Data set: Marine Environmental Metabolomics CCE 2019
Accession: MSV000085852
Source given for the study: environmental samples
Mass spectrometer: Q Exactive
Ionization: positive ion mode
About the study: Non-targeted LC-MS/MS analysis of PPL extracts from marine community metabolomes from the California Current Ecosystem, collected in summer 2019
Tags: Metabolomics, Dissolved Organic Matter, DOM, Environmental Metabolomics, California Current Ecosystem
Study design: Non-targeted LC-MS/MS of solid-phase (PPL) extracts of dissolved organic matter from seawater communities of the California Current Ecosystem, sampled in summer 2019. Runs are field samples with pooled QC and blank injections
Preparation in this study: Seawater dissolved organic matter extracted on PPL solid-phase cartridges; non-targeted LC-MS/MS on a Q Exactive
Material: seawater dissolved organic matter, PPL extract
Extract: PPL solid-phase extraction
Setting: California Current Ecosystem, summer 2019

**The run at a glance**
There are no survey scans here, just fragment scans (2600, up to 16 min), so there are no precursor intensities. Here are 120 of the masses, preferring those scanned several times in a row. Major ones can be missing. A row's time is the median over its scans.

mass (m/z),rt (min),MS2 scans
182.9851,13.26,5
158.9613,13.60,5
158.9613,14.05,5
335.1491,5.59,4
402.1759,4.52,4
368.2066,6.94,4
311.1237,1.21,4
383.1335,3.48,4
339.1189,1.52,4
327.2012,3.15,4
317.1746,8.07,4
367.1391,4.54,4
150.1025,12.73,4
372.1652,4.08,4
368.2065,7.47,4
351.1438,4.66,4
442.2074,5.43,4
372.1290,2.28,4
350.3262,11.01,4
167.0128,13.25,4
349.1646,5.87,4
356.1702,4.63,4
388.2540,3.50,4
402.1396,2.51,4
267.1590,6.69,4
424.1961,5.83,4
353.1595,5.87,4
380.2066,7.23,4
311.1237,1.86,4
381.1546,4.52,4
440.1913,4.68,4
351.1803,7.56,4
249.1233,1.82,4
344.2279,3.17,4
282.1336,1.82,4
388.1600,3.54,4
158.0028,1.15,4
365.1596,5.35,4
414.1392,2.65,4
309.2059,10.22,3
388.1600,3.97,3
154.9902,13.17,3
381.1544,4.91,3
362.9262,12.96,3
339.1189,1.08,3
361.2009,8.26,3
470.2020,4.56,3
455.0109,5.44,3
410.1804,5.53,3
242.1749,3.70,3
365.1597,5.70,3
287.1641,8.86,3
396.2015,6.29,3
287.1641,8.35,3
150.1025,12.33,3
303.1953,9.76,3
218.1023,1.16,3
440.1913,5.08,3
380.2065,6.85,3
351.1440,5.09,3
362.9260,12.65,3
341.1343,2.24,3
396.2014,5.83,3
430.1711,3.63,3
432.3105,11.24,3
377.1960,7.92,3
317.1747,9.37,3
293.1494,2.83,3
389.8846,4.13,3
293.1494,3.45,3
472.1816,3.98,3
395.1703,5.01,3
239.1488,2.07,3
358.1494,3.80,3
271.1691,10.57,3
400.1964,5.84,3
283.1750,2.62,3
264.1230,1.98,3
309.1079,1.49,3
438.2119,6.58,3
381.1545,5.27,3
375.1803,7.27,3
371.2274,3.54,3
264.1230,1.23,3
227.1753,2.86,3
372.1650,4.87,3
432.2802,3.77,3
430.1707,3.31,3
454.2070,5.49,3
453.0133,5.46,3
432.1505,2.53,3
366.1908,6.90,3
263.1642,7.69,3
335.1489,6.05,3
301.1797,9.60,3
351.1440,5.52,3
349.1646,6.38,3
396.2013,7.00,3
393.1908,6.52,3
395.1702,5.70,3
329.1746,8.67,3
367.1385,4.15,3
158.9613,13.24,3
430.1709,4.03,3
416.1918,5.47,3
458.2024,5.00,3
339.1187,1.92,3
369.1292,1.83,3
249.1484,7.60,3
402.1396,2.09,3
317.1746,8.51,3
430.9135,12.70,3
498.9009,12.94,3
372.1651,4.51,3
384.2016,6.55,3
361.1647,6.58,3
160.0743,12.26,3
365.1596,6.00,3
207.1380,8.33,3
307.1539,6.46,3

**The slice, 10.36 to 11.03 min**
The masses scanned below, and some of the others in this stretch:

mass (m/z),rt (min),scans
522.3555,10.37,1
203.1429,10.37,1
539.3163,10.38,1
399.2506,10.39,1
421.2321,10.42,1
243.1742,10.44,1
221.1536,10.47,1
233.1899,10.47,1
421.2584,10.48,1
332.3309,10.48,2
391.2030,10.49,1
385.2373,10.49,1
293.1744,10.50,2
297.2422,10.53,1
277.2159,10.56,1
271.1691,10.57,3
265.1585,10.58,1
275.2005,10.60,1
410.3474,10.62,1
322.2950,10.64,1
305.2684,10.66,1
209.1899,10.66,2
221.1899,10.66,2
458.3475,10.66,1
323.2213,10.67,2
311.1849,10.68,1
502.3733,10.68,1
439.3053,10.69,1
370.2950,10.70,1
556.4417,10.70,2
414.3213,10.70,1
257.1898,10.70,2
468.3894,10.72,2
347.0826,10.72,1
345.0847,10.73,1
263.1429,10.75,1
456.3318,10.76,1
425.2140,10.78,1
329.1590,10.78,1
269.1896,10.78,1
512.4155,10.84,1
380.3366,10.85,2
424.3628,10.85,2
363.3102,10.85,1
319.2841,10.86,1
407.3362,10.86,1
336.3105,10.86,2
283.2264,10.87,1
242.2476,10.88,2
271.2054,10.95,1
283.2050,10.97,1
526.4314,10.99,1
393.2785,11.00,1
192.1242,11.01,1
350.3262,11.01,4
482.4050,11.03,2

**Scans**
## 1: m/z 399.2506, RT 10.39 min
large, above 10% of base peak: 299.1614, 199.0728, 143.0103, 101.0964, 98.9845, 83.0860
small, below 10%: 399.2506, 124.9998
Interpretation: Likely Tri(butoxyethyl)phosphate, CCCCOCCOP(=O)(OCCOCCCC)OCCOCCCC (C18H39O7P, [M+H]+). Likely class: Organic phosphoric acids and derivatives.
Fragment ions: 399.2506 = C18H40O7P+ (precursor) | 199.0728 = C6H16O5P+ | 143.0103 = C2H8O5P+ | 124.9998 = C2H6O4P+ | 101.0964 = C6H13O+ (*CCOCCCC) | 98.9845 = H4O4P+ | 83.0860 = C6H11+
Candidates for C18H39O7P [M+H]+, with the chance of each: Tri(butoxyethyl)phosphate, CCCCOCCOP(=O)(OCCOCCCC)OCCOCCCC 0.90 | none of these 0.10

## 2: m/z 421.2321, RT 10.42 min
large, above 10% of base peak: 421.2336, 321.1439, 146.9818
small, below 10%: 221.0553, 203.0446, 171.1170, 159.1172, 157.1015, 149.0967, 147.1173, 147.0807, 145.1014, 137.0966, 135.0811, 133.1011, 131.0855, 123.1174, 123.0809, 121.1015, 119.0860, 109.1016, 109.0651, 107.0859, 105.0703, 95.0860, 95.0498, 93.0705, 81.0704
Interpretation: Appears at about the same time as scan 1, and together they fit one molecule, C18H39O7P, as [M+H]+ there and [M+Na]+ here. [M+Na]+ of C18H39O7P: Tri(butoxyethyl)phosphate, CCCCOCCOP(=O)(OCCOCCCC)OCCOCCCC. Likely class: Organic phosphoric acids and derivatives.
Fragment ions: 421.2336 = C18H39NaO7P+ (precursor) | 321.1439 = C12H27NaO6P+ | 221.0553 = C6H15NaO5P+ | 203.0446 = C6H13NaO4P+ | 171.1170 = C13H15+ | 159.1172 = C12H15+ | 149.0967 = C10H13O+ | 147.1173 = C11H15+ | 147.0807 = C10H11O+ | 146.9818 = C2H5NaO4P+ | 137.0966 = C9H13O+ | 135.0811 = C9H11O+ | 131.0855 = C10H11+ | 123.1174 = C9H15+ | 123.0809 = C8H11O+ | 119.0860 = C9H11+ | 109.1016 = C8H13+ | 109.0651 = C7H9O+ | 107.0859 = C8H11+ | 105.0703 = C8H9+ | 95.0860 = C7H11+ | 95.0498 = C6H7O+ | 93.0705 = C7H9+ | 81.0704 = C6H9+
Candidates for C18H39O7P [M+Na]+, with the chance of each: Tri(butoxyethyl)phosphate, CCCCOCCOP(=O)(OCCOCCCC)OCCOCCCC 1.00 | none of these 0.00

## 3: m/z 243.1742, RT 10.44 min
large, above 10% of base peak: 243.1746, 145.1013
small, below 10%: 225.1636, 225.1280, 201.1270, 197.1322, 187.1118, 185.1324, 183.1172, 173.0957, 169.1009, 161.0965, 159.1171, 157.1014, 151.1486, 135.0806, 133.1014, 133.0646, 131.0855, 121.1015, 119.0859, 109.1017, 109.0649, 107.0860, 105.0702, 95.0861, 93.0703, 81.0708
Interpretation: Ion formula C17H23O+; adduct and structure open.
Fragment ions: 243.1746 = C17H23O+ (precursor) | 225.1636 = C17H21+ (loss of H2O) | 197.1322 = C15H17+ (loss of C2H6O) | 187.1118 = C13H15O+ (loss of C4H8) | 185.1324 = C14H17+ (loss of C3H6O) | 183.1172 = C14H15+ (loss of C3H8O) | 173.0957 = C12H13O+ (loss of C5H10) | 169.1009 = C13H13+ (loss of C4H10O) | 159.1171 = C12H15+ (loss of C5H8O) | 151.1486 = C11H19+ (loss of C6H4O) | 135.0806 = C9H11O+ | 133.0646 = C9H9O+ | 131.0855 = C10H11+ | 119.0859 = C9H11+ | 109.1017 = C8H13+ | 109.0649 = C7H9O+ | 107.0860 = C8H11+ | 105.0702 = C8H9+ | 95.0861 = C7H11+ | 93.0703 = C7H9+ | 81.0708 = C6H9+

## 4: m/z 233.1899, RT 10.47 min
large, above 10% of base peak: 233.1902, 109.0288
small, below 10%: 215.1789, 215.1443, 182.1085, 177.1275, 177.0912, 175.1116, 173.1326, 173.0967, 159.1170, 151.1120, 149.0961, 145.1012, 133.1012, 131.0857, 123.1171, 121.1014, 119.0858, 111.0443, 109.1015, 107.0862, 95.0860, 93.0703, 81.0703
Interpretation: Ion formula C16H25O+; adduct and structure open.

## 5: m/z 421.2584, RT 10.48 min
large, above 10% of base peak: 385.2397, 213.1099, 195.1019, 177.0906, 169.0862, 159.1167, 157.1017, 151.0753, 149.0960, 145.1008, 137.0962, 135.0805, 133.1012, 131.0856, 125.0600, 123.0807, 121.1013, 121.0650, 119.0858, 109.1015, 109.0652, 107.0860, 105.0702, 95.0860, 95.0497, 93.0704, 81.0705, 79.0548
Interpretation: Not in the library, but it fragments like 5-[2-(furan-3-yl)ethyl]-8-hydroxy-5,6,8a-trimethyl-3,4,4a,6,7,8-hexahydronaphthalene-1-carboxylic acid (CC1CC(O)C2(C)C(C(=O)O)=CCCC2C1(C)CCc1ccoc1) offset by +88.0524 = +C4H8O2. 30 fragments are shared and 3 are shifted. That gives C24H36O6 ([M+H]+). The scaffold is a hypothesis.
Fragment ions: 385.2397 = C24H33O4+ (loss of 2 H2O) | 195.1019 = C11H15O3+ | 169.0862 = C9H13O3+ | 159.1167 = C12H15+ | 151.0753 = C9H11O2+ | 149.0960 = C10H13O+ | 135.0805 = C9H11O+ | 131.0856 = C10H11+ | 125.0600 = C7H9O2+ | 121.0650 = C8H9O+ | 119.0858 = C9H11+ | 109.1015 = C8H13+ | 109.0652 = C7H9O+ | 107.0860 = C8H11+ | 105.0702 = C8H9+ | 95.0860 = C7H11+ | 95.0497 = C6H7O+ | 93.0704 = C7H9+ | 81.0705 = C6H9+ | 79.0548 = C6H7+

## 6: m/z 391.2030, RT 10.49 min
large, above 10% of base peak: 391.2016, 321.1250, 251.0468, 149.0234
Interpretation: Ion C22H32O4P+, likely [M+H]+ of C22H31O4P; structure open. Likely class: Organic phosphoric acids and derivatives.
Fragment ions: 391.2016 = C22H32O4P+ (precursor) | 321.1250 = C17H22O4P+ (loss of C5H10) | 251.0468 = C12H12O4P+
Candidates for C22H31O4P [M+H]+, with the chance of each: bis[4-(2-methylbutan-2-yl)phenyl] hydrogen phosphate, CCC(C)(C)c1ccc(OP(=O)(O)Oc2ccc(C(C)(C)CC)cc2)cc1 0.11 | none of these 0.89

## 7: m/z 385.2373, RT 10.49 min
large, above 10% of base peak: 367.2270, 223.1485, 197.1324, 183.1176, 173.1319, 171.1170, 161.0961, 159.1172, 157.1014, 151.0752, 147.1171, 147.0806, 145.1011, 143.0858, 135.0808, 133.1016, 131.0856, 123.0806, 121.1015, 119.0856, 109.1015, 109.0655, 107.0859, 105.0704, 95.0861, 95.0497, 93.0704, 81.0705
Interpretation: Appears at about the same time as scan 5, and together they fit one molecule, C24H36O6, as [M+H]+ there and [M+H-2H2O]+ here. That would make the ion C24H33O4+.
Fragment ions: 367.2270 = C24H31O3+ (loss of H2O) | 223.1485 = C17H19+ | 197.1324 = C15H17+ | 183.1176 = C14H15+ | 171.1170 = C13H15+ | 159.1172 = C12H15+ | 151.0752 = C9H11O2+ | 147.1171 = C11H15+ | 147.0806 = C10H11O+ | 143.0858 = C11H11+ | 135.0808 = C9H11O+ | 131.0856 = C10H11+ | 123.0806 = C8H11O+ | 119.0856 = C9H11+ | 109.1015 = C8H13+ | 109.0655 = C7H9O+ | 107.0859 = C8H11+ | 105.0704 = C8H9+ | 95.0861 = C7H11+ | 95.0497 = C6H7O+ | 93.0704 = C7H9+ | 81.0705 = C6H9+

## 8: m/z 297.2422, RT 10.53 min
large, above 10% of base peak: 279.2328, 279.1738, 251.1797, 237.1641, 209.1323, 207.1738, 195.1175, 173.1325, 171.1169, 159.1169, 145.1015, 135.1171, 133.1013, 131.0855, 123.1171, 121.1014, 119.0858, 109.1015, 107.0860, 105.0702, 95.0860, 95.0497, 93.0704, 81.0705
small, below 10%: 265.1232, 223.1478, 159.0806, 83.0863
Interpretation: Ion formula C18H33O3+; adduct and structure open.
Fragment ions: 279.2328 = C18H31O2+ (loss of H2O) | 159.1169 = C12H15+ | 135.1171 = C10H15+ | 131.0855 = C10H11+ | 123.1171 = C9H15+ | 119.0858 = C9H11+ | 109.1015 = C8H13+ | 107.0860 = C8H11+ | 105.0702 = C8H9+ | 95.0860 = C7H11+ | 95.0497 = C6H7O+ | 93.0704 = C7H9+ | 83.0863 = C6H11+ | 81.0705 = C6H9+

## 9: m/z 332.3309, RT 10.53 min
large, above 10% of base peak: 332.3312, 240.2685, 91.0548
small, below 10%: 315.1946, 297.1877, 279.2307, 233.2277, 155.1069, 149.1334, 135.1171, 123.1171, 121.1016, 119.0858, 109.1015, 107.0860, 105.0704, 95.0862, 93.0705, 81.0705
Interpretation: Likely Benzyl-dimethyl-tetradecylammonium, CCCCCCCCCCCCCC[N+](C)(C)Cc1ccccc1 or a close isomer (C23H42N, [M]+). Likely class: Benzene and substituted derivatives.
Fragment ions: 332.3312 = C23H42N+ (precursor) | 240.2685 = C16H34N+ (loss of C7H8) | 233.2277 = C17H29+ (loss of C6H13N) | 123.1171 = C9H15+ | 119.0858 = C9H11+ | 109.1015 = C8H13+ | 107.0860 = C8H11+ | 95.0862 = C7H11+ | 93.0705 = C7H9+ | 91.0548 = C7H7+ | 81.0705 = C6H9+

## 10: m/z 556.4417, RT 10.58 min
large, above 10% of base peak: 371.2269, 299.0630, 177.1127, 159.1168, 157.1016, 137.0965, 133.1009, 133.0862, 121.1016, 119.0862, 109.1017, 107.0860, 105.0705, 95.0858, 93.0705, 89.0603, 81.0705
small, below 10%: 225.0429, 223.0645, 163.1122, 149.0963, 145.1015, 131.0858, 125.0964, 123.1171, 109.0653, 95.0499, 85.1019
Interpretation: Ion C28H62NO9+, likely [M+NH4]+ of C28H58O9; structure open. Likely class: Organooxygen compounds.
Fragment ions: 177.1127 = C8H17O4+ | 163.1122 = C11H15O+ | 159.1168 = C12H15+ | 149.0963 = C10H13O+ | 137.0965 = C9H13O+ | 131.0858 = C10H11+ | 125.0964 = C8H13O+ | 123.1171 = C9H15+ | 119.0862 = C9H11+ | 109.1017 = C8H13+ | 109.0653 = C7H9O+ | 107.0860 = C8H11+ | 105.0705 = C8H9+ | 95.0858 = C7H11+ | 95.0499 = C6H7O+ | 93.0705 = C7H9+ | 89.0603 = C4H9O2+ | 85.1019 = C6H13+ | 81.0705 = C6H9+
Candidates for C28H58O9 [M+NH4]+, with the chance of each: Octaethylene glycol monododecyl ether, CCCCCCCCCCCCOCCOCCOCCOCCOCCOCCOCCOCCO 0.50 | none of these 0.50

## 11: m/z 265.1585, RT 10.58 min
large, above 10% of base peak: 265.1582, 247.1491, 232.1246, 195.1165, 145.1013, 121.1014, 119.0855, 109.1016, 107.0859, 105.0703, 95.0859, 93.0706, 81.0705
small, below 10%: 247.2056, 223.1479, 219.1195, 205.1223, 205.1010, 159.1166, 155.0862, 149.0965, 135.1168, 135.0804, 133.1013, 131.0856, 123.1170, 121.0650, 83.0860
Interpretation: Ion formula C19H21O+; adduct and structure open.
Fragment ions: 265.1582 = C19H21O+ (precursor) | 247.1491 = C19H19+ (loss of H2O) | 232.1246 = C18H16+• | 223.1479 = C17H19+ (loss of C2H2O) | 205.1010 = C16H13+ (loss of C3H8O) | 195.1165 = C15H15+ (loss of C4H6O) | 159.1166 = C12H15+ | 155.0862 = C12H11+ | 149.0965 = C10H13O+ | 135.1168 = C10H15+ | 135.0804 = C9H11O+ | 131.0856 = C10H11+ | 123.1170 = C9H15+ | 121.0650 = C8H9O+ | 119.0855 = C9H11+ | 109.1016 = C8H13+ | 107.0859 = C8H11+ | 105.0703 = C8H9+ | 95.0859 = C7H11+ | 93.0706 = C7H9+ | 83.0860 = C6H11+ | 81.0705 = C6H9+

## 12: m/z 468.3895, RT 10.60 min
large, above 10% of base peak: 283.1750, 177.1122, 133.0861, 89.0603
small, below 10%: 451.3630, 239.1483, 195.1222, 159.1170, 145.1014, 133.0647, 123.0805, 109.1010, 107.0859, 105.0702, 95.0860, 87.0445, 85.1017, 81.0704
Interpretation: Ion C24H54NO7+, likely [M+NH4]+ of C24H50O7; structure open. Likely class: Organooxygen compounds.
Fragment ions: 451.3630 = C24H51O7+ (loss of NH3) | 283.1750 = C12H27O7+ | 133.0647 = C9H9O+ | 109.1010 = C8H13+ | 107.0859 = C8H11+ | 105.0702 = C8H9+ | 95.0860 = C7H11+ | 85.1017 = C6H13+ | 81.0704 = C6H9+
Candidates for C24H50O7 [M+NH4]+, with the chance of each: Hexaethylene glycol monododecyl ether, CCCCCCCCCCCCOCCOCCOCCOCCOCCOCCO 0.38 | CCCCCCCCCCC(C)OCCOCCOCCOCCOCCOCCO (in silico) 0.05 | none of these 0.57

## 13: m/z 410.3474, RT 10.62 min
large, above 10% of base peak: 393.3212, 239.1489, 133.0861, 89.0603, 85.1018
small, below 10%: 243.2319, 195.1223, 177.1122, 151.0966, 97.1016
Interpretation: Tentatively 2-[2-[2-[2-(2-undecoxyethoxy)ethoxy]ethoxy]ethoxy]ethanol, CCCCCCCCCCCOCCOCCOCCOCCOCCO or a related isomer (C21H44O6, [M+NH4]+). Likely class: Organooxygen compounds.
Fragment ions: 393.3212 = C21H45O6+ (loss of NH3) | 239.1489 = C10H23O6+ | 151.0966 = C6H15O4+ | 85.1018 = C6H13+

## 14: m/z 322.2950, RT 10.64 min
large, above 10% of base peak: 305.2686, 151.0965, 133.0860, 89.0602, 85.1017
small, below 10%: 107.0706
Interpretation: Tentatively 2-[2-(2-undecoxyethoxy)ethoxy]ethanol, CCCCCCCCCCCOCCOCCOCCO or a related isomer (C17H36O4, [M+NH4]+). Likely class: Organooxygen compounds.
Fragment ions: 305.2686 = C17H37O4+ (loss of NH3) | 151.0965 = C6H15O4+ | 107.0706 = C4H11O3+ | 85.1017 = C6H13+

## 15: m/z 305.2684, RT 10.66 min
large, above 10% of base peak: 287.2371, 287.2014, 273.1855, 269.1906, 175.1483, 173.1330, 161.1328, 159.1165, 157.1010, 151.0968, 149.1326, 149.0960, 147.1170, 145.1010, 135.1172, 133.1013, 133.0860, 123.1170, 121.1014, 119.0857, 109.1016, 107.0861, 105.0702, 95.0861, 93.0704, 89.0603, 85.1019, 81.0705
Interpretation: Appears at about the same time as scan 14, and the two masses fit one molecule, C17H36O4, as [M+NH4]+ there and [M+H]+ here. Tentatively 2-[2-(2-undecoxyethoxy)ethoxy]ethanol, CCCCCCCCCCCOCCOCCOCCO or a related isomer (C17H36O4, [M+H]+). Likely class: Organooxygen compounds.
Fragment ions: 161.1328 = C12H17+ | 151.0968 = C6H15O4+ | 149.1326 = C11H17+ | 147.1170 = C11H15+ | 135.1172 = C10H15+ | 123.1170 = C9H15+ | 119.0857 = C9H11+ | 109.1016 = C8H13+ | 107.0861 = C8H11+ | 105.0702 = C8H9+ | 95.0861 = C7H11+ | 93.0704 = C7H9+ | 85.1019 = C6H13+ | 81.0705 = C6H9+

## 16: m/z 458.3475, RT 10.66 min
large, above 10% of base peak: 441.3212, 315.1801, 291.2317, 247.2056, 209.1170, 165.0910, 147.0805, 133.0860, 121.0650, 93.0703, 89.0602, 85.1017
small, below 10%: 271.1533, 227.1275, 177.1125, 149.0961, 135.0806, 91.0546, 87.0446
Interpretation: Ion formula C25H48NO6+; adduct and structure open. Likely class: Benzene and substituted derivatives.
Fragment ions: 441.3212 = C25H45O6+ (loss of NH3) | 247.2056 = C17H27O+ | 227.1275 = C12H19O4+ | 209.1170 = C12H17O3+ | 165.0910 = C10H13O2+ | 147.0805 = C10H11O+ | 121.0650 = C8H9O+ | 93.0703 = C7H9+ | 87.0446 = C4H7O2+ | 85.1017 = C6H13+

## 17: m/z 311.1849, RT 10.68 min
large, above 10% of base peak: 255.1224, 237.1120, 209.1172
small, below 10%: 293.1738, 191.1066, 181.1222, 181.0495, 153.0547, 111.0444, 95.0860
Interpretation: Ion C17H27O5+, likely [M+H]+ of C17H26O5; structure open.
Fragment ions: 237.1120 = C13H17O4+ (loss of C4H10O) | 209.1172 = C12H17O3+ | 191.1066 = C12H15O2+ | 153.0547 = C8H9O3+ | 111.0444 = C6H7O2+

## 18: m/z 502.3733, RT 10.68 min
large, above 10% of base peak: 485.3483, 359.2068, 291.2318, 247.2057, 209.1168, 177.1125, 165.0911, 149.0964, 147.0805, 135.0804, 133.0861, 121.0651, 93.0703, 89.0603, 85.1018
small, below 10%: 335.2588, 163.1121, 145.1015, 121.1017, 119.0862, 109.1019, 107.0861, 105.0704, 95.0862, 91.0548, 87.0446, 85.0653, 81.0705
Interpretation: Ion C27H52NO7+, likely [M+NH4]+ of C27H48O7; structure open. Likely class: Benzene and substituted derivatives.
Fragment ions: 485.3483 = C27H49O7+ (loss of NH3) | 359.2068 = C18H31O7+ | 247.2057 = C17H27O+ | 165.0911 = C10H13O2+ | 163.1121 = C11H15O+ | 149.0964 = C10H13O+ | 147.0805 = C10H11O+ | 135.0804 = C9H11O+ | 121.0651 = C8H9O+ | 119.0862 = C9H11+ | 109.1019 = C8H13+ | 107.0861 = C8H11+ | 105.0704 = C8H9+ | 95.0862 = C7H11+ | 93.0703 = C7H9+ | 91.0548 = C7H7+ | 87.0446 = C4H7O2+ | 85.1018 = C6H13+ | 85.0653 = C5H9O+ | 81.0705 = C6H9+
Candidates for C27H48O7 [M+NH4]+, with the chance of each: CCCCCCC(C)(C)c1ccc(OCCOCCOCCOCCOCCOCCO)cc1 0.21 | CCCCCCCCCc1ccc(OCCOCCOCCOCCOCCOCCO)cc1 0.14 | none of these 0.65

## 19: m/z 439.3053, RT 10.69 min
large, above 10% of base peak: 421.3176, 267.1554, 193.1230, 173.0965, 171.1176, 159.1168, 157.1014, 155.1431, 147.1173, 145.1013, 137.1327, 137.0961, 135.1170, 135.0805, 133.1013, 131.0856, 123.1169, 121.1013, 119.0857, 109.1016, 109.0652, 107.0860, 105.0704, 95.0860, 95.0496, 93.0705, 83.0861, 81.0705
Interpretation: Level 3: related to the [M+H]+ ion of Gymnemagenin, CC1(C)CC2C3=CCC4C5(C)CCC(O)C(C)(CO)C5CCC4(C)C3(C)CC(O)C2(CO)C(O)C1O, with -C5H8 (-68.0626 Da). (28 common, 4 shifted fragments) That gives C25H42O6 ([M+H]+). The scaffold is a hypothesis.
Fragment ions: 173.0965 = C12H13O+ | 171.1176 = C13H15+ | 159.1168 = C12H15+ | 147.1173 = C11H15+ | 137.0961 = C9H13O+ | 135.1170 = C10H15+ | 135.0805 = C9H11O+ | 131.0856 = C10H11+ | 123.1169 = C9H15+ | 119.0857 = C9H11+ | 109.1016 = C8H13+ | 109.0652 = C7H9O+ | 107.0860 = C8H11+ | 105.0704 = C8H9+ | 95.0860 = C7H11+ | 93.0705 = C7H9+ | 81.0705 = C6H9+

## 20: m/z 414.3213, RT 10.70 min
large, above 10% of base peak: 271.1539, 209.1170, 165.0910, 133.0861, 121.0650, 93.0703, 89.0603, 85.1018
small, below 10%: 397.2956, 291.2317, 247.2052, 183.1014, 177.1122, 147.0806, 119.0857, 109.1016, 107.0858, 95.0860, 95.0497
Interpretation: Ion C23H44NO5+, likely [M+NH4]+ of C23H40O5; structure open.
Fragment ions: 397.2956 = C23H41O5+ (loss of NH3) | 271.1539 = C14H23O5+ | 209.1170 = C12H17O3+ | 183.1014 = C10H15O3+ | 165.0910 = C10H13O2+ | 147.0806 = C10H11O+ | 121.0650 = C8H9O+ | 109.1016 = C8H13+ | 95.0860 = C7H11+ | 95.0497 = C6H7O+ | 93.0703 = C7H9+ | 85.1018 = C6H13+

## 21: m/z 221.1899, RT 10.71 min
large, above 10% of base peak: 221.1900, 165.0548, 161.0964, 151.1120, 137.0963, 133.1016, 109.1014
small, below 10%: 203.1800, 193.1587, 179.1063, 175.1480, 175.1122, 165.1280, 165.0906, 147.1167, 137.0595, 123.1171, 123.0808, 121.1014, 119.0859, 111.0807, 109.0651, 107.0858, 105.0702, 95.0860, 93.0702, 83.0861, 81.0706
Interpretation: Ion C15H25O+, likely [M+H]+ of C15H24O; structure open.
Fragment ions: 221.1900 = C15H25O+ (precursor) | 203.1800 = C15H23+ (loss of H2O) | 193.1587 = C13H21O+ (loss of C2H4) | 175.1480 = C13H19+ (loss of C2H6O) | 165.1280 = C11H17O+ (loss of C4H8) | 151.1120 = C10H15O+ (loss of C5H10) | 147.1167 = C11H15+ (loss of C4H10O) | 137.0963 = C9H13O+ (loss of C6H12) | 123.1171 = C9H15+ (loss of C6H10O) | 123.0808 = C8H11O+ (loss of C7H14) | 119.0859 = C9H11+ | 111.0807 = C7H11O+ | 109.1014 = C8H13+ | 109.0651 = C7H9O+ | 107.0858 = C8H11+ | 105.0702 = C8H9+ | 95.0860 = C7H11+ | 93.0702 = C7H9+ | 83.0861 = C6H11+ | 81.0706 = C6H9+
Candidates for C15H24O [M+H]+, with the chance of each: b-Caryophyllene oxide, C=C1CCC2OC2(C)CCC2C1CC2(C)C 0.16 | 2,6,6,9-tetramethyltricyclo[5.4.0.02,8]undec-9-en-10-ol, CC1=C(O)CC2C3C1C2(C)CCCC3(C)C 0.03 | none of these 0.81

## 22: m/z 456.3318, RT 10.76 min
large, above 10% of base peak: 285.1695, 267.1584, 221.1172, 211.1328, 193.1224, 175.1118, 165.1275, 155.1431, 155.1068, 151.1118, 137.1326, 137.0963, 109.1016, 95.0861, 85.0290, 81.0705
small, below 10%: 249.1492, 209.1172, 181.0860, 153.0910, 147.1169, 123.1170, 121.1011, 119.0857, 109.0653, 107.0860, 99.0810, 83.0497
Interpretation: Elutes with scan 19, and the two masses fit one molecule, C25H42O6, as [M+H]+ there and [M+NH4]+ here. So this ion is probably C25H46NO6+.
Fragment ions: 249.1492 = C15H21O3+ | 221.1172 = C13H17O3+ | 211.1328 = C12H19O3+ | 209.1172 = C12H17O3+ | 193.1224 = C12H17O2+ | 181.0860 = C10H13O3+ | 175.1118 = C12H15O+ | 165.1275 = C11H17O+ | 155.1431 = C10H19O+ | 155.1068 = C9H15O2+ | 153.0910 = C9H13O2+ | 151.1118 = C10H15O+ | 147.1169 = C11H15+ | 137.1326 = C10H17+ | 137.0963 = C9H13O+ | 123.1170 = C9H15+ | 119.0857 = C9H11+ | 109.1016 = C8H13+ | 109.0653 = C7H9O+ | 107.0860 = C8H11+ | 99.0810 = C6H11O+ | 95.0861 = C7H11+ | 85.0290 = C4H5O2+ | 83.0497 = C5H7O+ | 81.0705 = C6H9+

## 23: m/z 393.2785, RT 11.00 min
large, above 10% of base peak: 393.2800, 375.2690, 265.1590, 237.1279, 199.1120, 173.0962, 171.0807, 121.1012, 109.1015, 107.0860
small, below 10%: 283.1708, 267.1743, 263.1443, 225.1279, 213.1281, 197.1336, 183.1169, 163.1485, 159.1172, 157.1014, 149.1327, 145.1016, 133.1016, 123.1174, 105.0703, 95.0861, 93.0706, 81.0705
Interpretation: Ion formula C27H37O2+; adduct and structure open.
Fragment ions: 393.2800 = C27H37O2+ (precursor) | 375.2690 = C27H35O+ (loss of H2O) | 283.1708 = C19H23O2+ | 267.1743 = C19H23O+ | 265.1590 = C19H21O+ | 263.1443 = C19H19O+ | 237.1279 = C17H17O+ | 225.1279 = C16H17O+ | 213.1281 = C15H17O+ | 199.1120 = C14H15O+ | 197.1336 = C15H17+ | 183.1169 = C14H15+ | 173.0962 = C12H13O+ | 171.0807 = C12H11O+ | 163.1485 = C12H19+ | 159.1172 = C12H15+ | 149.1327 = C11H17+ | 123.1174 = C9H15+ | 109.1015 = C8H13+ | 107.0860 = C8H11+ | 105.0703 = C8H9+ | 95.0861 = C7H11+ | 93.0706 = C7H9+ | 81.0705 = C6H9+

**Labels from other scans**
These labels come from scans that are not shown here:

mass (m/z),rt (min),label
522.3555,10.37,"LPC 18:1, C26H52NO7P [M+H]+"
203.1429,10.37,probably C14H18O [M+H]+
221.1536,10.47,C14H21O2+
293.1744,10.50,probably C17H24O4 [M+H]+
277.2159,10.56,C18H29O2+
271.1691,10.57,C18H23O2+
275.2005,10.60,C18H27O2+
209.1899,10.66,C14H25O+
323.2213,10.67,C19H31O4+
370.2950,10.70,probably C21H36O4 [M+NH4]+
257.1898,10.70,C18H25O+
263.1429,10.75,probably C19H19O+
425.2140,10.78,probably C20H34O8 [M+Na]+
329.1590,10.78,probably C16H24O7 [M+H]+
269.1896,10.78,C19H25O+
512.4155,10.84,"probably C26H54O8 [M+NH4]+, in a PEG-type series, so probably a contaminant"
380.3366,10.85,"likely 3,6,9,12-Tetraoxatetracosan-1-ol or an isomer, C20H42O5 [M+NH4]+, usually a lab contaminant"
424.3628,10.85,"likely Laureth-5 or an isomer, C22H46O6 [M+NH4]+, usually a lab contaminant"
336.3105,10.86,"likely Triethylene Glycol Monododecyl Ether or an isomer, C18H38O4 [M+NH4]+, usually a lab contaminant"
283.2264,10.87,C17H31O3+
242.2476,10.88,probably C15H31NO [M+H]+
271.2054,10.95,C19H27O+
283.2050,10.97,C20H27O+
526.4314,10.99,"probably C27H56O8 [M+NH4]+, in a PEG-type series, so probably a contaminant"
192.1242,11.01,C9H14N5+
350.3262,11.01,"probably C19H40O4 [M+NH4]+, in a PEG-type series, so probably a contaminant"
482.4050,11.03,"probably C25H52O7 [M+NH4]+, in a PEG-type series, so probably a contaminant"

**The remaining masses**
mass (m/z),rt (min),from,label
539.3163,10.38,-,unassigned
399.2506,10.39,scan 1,"likely Tri(butoxyethyl)phosphate, C18H39O7P [M+H]+, usually a lab contaminant"
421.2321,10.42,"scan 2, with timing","probably [M+Na]+ of the molecule that gives 399.2506 (likely Tri(butoxyethyl)phosphate), usually a lab contaminant"
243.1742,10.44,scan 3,C17H23O+
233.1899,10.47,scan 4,probably C16H25O+
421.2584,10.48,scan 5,probably C24H36O6 [M+H]+
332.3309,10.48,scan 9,"likely Benzyl-dimethyl-tetradecylammonium or an isomer, C23H42N [M]+, usually a lab contaminant"
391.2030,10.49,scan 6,probably C22H31O4P [M+H]+
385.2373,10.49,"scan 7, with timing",probably [M+H-2H2O]+ of the molecule that gives 421.2584 (C24H36O6)
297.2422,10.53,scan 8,C18H33O3+
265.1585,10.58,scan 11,C19H21O+
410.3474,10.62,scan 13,"tentatively 2-[2-[2-[2-(2-undecoxyethoxy)ethoxy]ethoxy]ethoxy]ethanol or an isomer, C21H44O6 [M+NH4]+, usually a lab contaminant"
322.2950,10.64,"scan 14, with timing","probably [M+NH4]+ of the molecule that gives 305.2684 (tentatively 2-[2-(2-undecoxyethoxy)ethoxy]ethanol or an isomer), usually a lab contaminant"
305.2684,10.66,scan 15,"tentatively 2-[2-(2-undecoxyethoxy)ethoxy]ethanol or an isomer, C17H36O4 [M+H]+, usually a lab contaminant"
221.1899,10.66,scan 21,probably C15H24O [M+H]+
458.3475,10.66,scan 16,C25H48NO6+
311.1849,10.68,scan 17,probably C17H26O5 [M+H]+
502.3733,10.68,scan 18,probably C27H48O7 [M+NH4]+
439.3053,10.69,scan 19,probably C25H42O6 [M+H]+
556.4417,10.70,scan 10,"probably C28H58O9 [M+NH4]+, in a PEG-type series, so probably a contaminant"
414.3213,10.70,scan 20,probably C23H40O5 [M+NH4]+
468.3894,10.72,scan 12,"probably C24H50O7 [M+NH4]+, in a PEG-type series, so probably a contaminant"
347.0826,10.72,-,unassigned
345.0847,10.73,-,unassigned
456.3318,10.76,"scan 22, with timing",probably [M+NH4]+ of the molecule that gives 439.3053 (C25H42O6)
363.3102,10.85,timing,"probably [M+H]+ of the molecule that gives 380.3366 (likely 3,6,9,12-Tetraoxatetracosan-1-ol or an isomer), usually a lab contaminant"
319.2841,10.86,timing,"probably [M+H]+ of the molecule that gives 336.3105 (likely Triethylene Glycol Monododecyl Ether or an isomer), usually a lab contaminant"
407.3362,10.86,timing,"probably [M+H]+ of the molecule that gives 424.3628 (likely Laureth-5 or an isomer), usually a lab contaminant"
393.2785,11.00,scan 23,C27H37O2+

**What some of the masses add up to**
- At 10.39 min, 2 masses probably come from one molecule, likely Tri(butoxyethyl)phosphate (C18H39O7P), usually a lab contaminant: 399.2506 [M+H]+ and 421.2321 [M+Na]+.
- At 10.48 min, 2 masses probably come from one molecule, C24H36O6: 421.2584 [M+H]+ and 385.2373 [M+H-2H2O]+.
- At 10.66 min, 2 masses probably come from one molecule, tentatively 2-[2-(2-undecoxyethoxy)ethoxy]ethanol or an isomer (C17H36O4), usually a lab contaminant: 305.2684 [M+H]+ and 322.2950 [M+NH4]+.
- At 10.69 min, 2 masses probably come from one molecule, C25H42O6: 439.3053 [M+H]+ and 456.3318 [M+NH4]+.
- At 10.85 min, 2 masses probably come from one molecule, likely 3,6,9,12-Tetraoxatetracosan-1-ol or an isomer (C20H42O5), usually a lab contaminant: 380.3366 [M+NH4]+ and 363.3102 [M+H]+.
- At 10.85 min, 2 masses probably come from one molecule, likely Laureth-5 or an isomer (C22H46O6), usually a lab contaminant: 424.3628 [M+NH4]+ and 407.3362 [M+H]+.
- At 10.86 min, 2 masses probably come from one molecule, likely Triethylene Glycol Monododecyl Ether or an isomer (C18H38O4), usually a lab contaminant: 336.3105 [M+NH4]+ and 319.2841 [M+H]+.